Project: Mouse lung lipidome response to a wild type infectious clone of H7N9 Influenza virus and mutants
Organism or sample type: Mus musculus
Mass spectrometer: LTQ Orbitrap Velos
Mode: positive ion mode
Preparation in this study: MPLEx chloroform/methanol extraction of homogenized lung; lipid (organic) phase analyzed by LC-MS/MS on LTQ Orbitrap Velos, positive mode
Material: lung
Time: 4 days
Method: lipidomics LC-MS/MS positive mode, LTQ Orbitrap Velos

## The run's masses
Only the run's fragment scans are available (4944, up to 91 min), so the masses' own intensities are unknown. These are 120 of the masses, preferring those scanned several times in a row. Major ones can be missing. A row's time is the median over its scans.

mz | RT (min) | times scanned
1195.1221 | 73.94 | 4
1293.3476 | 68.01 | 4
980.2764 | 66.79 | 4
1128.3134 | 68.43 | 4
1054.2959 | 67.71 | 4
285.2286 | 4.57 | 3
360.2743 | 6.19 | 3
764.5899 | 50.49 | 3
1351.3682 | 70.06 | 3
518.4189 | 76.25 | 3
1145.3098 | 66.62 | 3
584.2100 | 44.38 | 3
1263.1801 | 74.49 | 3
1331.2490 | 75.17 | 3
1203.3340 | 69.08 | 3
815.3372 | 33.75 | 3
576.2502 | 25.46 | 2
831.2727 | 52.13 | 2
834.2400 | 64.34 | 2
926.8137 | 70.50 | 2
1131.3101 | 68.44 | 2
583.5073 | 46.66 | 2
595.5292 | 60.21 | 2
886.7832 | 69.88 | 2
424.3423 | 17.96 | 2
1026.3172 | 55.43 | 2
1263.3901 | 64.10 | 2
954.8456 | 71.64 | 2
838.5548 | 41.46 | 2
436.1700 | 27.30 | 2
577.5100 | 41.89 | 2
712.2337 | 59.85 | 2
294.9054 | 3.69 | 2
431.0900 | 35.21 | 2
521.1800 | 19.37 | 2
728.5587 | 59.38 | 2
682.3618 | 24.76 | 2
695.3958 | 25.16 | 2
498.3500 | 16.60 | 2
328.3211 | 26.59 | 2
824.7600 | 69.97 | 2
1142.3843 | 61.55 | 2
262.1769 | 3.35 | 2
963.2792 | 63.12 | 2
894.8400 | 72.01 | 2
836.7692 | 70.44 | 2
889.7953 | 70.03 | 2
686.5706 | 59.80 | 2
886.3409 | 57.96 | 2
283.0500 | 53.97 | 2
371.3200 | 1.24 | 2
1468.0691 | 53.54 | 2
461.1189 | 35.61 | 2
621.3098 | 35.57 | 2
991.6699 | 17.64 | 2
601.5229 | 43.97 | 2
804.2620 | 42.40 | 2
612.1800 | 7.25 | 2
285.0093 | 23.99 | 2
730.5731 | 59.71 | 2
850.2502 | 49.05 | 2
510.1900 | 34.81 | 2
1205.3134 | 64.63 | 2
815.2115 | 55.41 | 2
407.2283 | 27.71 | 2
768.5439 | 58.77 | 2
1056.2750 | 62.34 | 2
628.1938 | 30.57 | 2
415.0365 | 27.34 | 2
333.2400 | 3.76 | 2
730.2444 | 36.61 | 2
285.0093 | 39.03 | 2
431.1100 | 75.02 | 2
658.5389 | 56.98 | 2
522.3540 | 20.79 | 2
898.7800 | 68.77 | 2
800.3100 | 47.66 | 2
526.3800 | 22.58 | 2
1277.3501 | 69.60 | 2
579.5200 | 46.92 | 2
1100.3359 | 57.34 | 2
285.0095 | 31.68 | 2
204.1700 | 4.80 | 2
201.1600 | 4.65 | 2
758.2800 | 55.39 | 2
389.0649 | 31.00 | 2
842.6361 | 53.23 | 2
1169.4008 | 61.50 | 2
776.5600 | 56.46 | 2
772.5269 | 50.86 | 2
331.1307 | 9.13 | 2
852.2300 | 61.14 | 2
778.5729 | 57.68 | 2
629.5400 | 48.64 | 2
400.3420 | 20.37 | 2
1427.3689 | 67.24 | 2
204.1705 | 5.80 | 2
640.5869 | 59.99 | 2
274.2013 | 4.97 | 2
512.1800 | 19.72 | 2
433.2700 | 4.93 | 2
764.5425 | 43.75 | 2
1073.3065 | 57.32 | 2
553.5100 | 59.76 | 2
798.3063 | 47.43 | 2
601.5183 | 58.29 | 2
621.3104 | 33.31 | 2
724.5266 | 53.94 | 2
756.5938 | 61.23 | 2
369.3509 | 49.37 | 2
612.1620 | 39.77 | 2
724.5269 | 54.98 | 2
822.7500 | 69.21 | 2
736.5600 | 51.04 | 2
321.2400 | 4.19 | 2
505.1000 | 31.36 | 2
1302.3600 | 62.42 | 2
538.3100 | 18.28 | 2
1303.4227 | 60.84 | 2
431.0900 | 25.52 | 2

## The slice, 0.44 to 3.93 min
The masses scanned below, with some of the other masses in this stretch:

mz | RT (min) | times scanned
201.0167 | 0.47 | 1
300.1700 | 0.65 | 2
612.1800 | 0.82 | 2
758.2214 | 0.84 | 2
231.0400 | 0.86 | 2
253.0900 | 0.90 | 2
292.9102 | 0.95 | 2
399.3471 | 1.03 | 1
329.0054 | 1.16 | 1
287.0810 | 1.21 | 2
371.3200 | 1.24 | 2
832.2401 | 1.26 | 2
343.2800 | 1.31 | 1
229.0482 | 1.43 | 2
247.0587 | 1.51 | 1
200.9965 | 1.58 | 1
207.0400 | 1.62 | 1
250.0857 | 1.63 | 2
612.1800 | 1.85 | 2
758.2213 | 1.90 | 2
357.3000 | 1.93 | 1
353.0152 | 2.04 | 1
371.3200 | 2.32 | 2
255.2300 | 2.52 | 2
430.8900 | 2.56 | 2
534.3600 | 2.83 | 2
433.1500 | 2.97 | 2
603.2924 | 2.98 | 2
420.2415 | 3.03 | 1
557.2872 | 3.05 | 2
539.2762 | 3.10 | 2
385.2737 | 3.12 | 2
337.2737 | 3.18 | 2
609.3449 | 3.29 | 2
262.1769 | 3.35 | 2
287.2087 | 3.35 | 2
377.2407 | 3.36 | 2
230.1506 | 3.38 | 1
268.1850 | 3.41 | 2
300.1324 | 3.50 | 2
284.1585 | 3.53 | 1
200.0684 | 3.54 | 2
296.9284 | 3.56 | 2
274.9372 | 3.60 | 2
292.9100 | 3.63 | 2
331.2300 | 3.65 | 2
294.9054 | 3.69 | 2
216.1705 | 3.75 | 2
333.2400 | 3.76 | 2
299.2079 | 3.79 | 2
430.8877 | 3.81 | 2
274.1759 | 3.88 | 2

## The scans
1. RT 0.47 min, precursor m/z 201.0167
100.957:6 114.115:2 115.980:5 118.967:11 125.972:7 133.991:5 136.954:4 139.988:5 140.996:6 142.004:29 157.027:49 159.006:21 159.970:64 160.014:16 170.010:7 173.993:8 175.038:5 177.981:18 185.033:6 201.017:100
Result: Mass differences fit C2H2O to 159.006, CO2 to 157.027. No formula scored well. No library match.

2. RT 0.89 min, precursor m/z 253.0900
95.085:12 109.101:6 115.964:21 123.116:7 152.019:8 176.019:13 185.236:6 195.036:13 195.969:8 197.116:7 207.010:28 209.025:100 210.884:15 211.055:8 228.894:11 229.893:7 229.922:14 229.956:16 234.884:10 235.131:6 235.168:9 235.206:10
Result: Fragments with one fitting formula: 109.101 C8H13+, 95.085 C7H11+. No formula scored well. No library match.

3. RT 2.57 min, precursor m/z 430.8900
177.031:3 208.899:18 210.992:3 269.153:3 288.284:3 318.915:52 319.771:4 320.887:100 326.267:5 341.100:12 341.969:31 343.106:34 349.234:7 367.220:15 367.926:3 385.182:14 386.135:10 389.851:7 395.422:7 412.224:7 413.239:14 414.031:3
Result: Reads as inorganic or metal-containing ion. A better scan would help confirm this.

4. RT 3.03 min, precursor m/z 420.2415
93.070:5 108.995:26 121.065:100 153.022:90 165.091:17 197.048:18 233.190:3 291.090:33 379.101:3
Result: Peaks explained: 291.090 C12H19O6S+, 153.022 C4H9O4S+, 121.065 C8H9O+. Likely entsufon, CC(C)(C)CC(C)(C)c1ccc(OCCOCCOCCS(=O)(=O)O)cc1 (C20H34O6S, [M+NH4]+). Likely class: Benzene and substituted derivatives.
Possible structures for C20H34O6S [M+NH4]+ (probability):
  entsufon, CC(C)(C)CC(C)(C)c1ccc(OCCOCCOCCS(=O)(=O)O)cc1 81%
  not listed 19%

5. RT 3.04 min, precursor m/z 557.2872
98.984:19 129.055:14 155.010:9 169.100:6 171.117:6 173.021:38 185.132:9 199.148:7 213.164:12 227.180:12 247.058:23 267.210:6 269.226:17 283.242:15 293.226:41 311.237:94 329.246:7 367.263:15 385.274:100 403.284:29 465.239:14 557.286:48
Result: Probably LPG 22:6, C28H45O9P, as [M+H]+.

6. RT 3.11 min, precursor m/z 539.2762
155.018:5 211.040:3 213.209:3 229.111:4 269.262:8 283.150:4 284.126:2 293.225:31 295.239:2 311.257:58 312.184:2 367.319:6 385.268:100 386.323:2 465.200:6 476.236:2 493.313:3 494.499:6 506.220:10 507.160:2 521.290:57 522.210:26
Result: Appears at about the same time as scan 5, and together they fit one molecule, C28H45O9P, as [M+H]+ there and [M+H-H2O]+ here. So this ion is probably C28H44O8P+.

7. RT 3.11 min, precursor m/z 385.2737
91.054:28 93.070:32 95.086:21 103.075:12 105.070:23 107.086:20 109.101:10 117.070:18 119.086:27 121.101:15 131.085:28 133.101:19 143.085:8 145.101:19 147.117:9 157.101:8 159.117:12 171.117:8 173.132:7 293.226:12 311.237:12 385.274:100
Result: Assigned ions: 93.070 C7H9+, 91.054 C7H7+. Composition C25H37O3+; not identified further.

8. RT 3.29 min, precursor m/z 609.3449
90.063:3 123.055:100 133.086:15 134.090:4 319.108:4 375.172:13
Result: Fragments with one fitting formula: 133.086 C6H13O3+, 123.055 C6H7N2O+. Commonly read as 133.086 (polyethylene glycol unit), though other structures fit. No formula scored well. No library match.

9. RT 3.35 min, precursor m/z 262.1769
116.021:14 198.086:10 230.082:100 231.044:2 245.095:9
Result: Tentative composition C11H24N3O4+. A better scan would help confirm this. Much of the strong signal is not assigned to this ion.

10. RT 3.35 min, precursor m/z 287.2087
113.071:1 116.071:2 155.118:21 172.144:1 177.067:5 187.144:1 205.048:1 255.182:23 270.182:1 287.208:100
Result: Tentative formulas, best first: C13H27N4O3+ 0.61. Top candidate: [M+H]+ of C13H26N4O3. Assuming C13H27N4O3+: assigned ions: 255.182 C12H23N4O2+, 155.118 C8H15N2O+, 116.071 C5H10NO2+, 113.071 C5H9N2O+. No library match.

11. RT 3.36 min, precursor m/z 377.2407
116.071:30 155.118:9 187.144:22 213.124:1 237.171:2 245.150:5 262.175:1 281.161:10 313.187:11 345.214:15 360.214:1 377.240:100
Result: Assigned ions: 187.144 C9H19N2O2+, 116.071 C5H10NO2+. Tentatively COC(=O)NCCCNCCCCN(CCCNC(=O)OC)C(=O)OC (C16H32N4O6, [M+H]+).
Possible structures for C16H32N4O6 [M+H]+ (probability):
  COC(=O)NCCCNCCCCN(CCCNC(=O)OC)C(=O)OC 70%
  not listed 30%

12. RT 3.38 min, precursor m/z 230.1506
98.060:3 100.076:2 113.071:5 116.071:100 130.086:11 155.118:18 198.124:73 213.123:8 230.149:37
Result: Peaks explained: 198.124 C9H16N3O2+, 155.118 C8H15N2O+, 116.071 C5H10NO2+. Composition C10H20N3O3+; not identified further.

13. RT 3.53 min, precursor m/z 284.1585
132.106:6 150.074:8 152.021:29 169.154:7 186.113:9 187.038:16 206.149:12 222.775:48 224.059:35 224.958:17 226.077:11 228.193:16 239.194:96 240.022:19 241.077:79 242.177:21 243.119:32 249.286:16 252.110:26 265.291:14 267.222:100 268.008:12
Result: Tentative composition C11H23N3NaO4+. This ion alone may not settle the call. Much of the strong signal is not assigned to this ion.

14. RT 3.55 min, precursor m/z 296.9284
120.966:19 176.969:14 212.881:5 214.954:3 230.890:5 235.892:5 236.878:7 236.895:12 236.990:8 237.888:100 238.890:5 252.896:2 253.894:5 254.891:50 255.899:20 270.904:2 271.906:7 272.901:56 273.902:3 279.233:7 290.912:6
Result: Reads as inorganic or metal-containing ion.

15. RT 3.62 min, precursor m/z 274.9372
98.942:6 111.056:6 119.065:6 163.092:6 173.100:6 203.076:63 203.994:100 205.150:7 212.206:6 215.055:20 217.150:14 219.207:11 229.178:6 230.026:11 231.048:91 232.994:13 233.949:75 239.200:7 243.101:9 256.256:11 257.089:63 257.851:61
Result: Reads as inorganic or metal-containing ion. A better scan would help confirm this.

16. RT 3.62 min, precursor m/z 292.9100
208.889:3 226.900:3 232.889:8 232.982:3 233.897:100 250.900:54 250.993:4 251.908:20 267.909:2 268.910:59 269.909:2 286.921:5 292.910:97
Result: Reads as inorganic or metal-containing ion.

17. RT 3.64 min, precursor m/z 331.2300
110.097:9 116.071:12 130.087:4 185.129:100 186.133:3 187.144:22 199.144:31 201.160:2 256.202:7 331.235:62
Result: Fragments with one fitting formula: 116.071 C5H10NO2+, 110.097 C7H12N+. No formula scored well. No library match.

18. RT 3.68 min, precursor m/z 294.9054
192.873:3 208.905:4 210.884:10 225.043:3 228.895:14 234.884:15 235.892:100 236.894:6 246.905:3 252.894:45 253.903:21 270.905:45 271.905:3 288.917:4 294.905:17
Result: Mass differences fit C2H2O to 252.894, C2H4O2 to 234.884. No formula scored well. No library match.

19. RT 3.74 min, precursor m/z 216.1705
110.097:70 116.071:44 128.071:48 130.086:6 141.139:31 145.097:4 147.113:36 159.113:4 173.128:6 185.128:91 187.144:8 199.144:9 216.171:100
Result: Fragments: 185.128 C9H17N2O2+, 128.071 C6H10NO2+, 110.097 C7H12N+. Ion C10H22N3O2+, likely [M+H]+ of C10H21N3O2; structure open. Likely class: Carboxylic acids and derivatives.

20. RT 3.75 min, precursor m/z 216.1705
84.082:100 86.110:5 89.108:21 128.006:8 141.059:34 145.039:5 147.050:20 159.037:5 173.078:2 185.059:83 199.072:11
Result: Composition C10H22N3O2+; not identified further. A better scan would help confirm this. Much of the strong signal is not assigned to this ion.

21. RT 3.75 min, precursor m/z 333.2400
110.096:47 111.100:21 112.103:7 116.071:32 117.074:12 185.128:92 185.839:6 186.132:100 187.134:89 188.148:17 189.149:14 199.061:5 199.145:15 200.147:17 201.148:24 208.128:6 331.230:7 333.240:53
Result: Fragments with one fitting formula: 116.071 C5H10NO2+, 110.096 C7H12N+. No formula scored well. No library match.

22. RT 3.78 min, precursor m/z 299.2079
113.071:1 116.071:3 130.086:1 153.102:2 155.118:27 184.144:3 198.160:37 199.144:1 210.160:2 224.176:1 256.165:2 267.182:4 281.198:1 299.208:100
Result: Mass differences fit CH4O to 267.182. Tentative formulas, best first: C14H27N4O3+ 0.84. Top candidate: [M+H]+ of C14H26N4O3. Assuming C14H27N4O3+: assigned ions: 267.182 C13H23N4O2+, 198.160 C10H20N3O+, 155.118 C8H15N2O+, 116.071 C5H10NO2+. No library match.

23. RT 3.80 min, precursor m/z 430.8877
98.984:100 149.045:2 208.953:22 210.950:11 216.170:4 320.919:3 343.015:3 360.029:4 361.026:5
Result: Reads as inorganic or metal-containing ion.

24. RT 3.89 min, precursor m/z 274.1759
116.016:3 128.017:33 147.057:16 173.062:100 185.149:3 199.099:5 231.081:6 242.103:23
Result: Tentative composition C12H24N3O4+. A better scan would help confirm this. Much of the strong signal is not assigned to this ion.

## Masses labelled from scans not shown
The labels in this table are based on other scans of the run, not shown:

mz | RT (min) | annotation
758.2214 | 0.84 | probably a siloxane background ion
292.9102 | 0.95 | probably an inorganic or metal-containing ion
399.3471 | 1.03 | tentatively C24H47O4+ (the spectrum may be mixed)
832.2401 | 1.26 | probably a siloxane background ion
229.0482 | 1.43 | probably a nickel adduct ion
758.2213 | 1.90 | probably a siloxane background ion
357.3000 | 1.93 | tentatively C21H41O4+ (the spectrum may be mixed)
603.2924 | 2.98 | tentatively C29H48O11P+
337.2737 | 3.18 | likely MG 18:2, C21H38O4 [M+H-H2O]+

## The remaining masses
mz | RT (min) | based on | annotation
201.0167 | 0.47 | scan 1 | unknown
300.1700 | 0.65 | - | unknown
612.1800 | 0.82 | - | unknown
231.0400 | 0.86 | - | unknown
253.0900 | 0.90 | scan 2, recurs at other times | unknown (perhaps background, or a peak's tail)
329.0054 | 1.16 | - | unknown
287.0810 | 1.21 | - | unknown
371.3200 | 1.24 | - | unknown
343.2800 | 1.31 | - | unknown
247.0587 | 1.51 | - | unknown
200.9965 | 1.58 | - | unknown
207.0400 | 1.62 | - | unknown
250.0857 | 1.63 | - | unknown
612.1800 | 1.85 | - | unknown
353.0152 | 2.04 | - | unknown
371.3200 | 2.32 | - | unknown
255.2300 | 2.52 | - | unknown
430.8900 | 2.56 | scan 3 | probably an inorganic or metal-containing ion
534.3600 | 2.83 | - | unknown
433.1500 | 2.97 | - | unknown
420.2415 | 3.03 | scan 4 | likely entsufon, C20H34O6S [M+NH4]+, usually a lab contaminant
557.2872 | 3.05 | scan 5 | likely LPG 22:6, C28H45O9P [M+H]+
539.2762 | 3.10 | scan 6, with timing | probably [M+H-H2O]+ of the molecule that gives 557.2872 (likely LPG 22:6)
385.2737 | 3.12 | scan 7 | C25H37O3+
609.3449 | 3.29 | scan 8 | unknown
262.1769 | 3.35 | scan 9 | tentatively C11H24N3O4+ (the spectrum may be mixed)
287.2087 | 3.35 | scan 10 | unknown
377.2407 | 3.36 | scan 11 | tentatively COC(=O)NCCCNCCCCN(CCCNC(=O)OC)C(=O)OC, C16H32N4O6 [M+H]+
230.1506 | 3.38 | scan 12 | C10H20N3O3+
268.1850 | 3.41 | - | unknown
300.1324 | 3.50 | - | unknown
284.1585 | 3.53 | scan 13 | tentatively C11H23N3NaO4+ (the spectrum may be mixed)
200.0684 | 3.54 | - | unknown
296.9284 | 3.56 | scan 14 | probably an inorganic or metal-containing ion
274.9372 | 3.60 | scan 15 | probably an inorganic or metal-containing ion
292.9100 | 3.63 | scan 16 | probably an inorganic or metal-containing ion
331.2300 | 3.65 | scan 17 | unknown
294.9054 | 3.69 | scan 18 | unknown
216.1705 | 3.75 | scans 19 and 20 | probably C10H21N3O2 [M+H]+
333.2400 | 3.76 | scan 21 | unknown
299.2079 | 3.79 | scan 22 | unknown
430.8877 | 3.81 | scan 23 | probably an inorganic or metal-containing ion
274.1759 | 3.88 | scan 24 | tentatively C12H24N3O4+ (the spectrum may be mixed)

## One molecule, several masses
- At 3.05 min, 2 masses probably come from one molecule, likely LPG 22:6 (C28H45O9P): 557.2872 [M+H]+ and 539.2762 [M+H-H2O]+.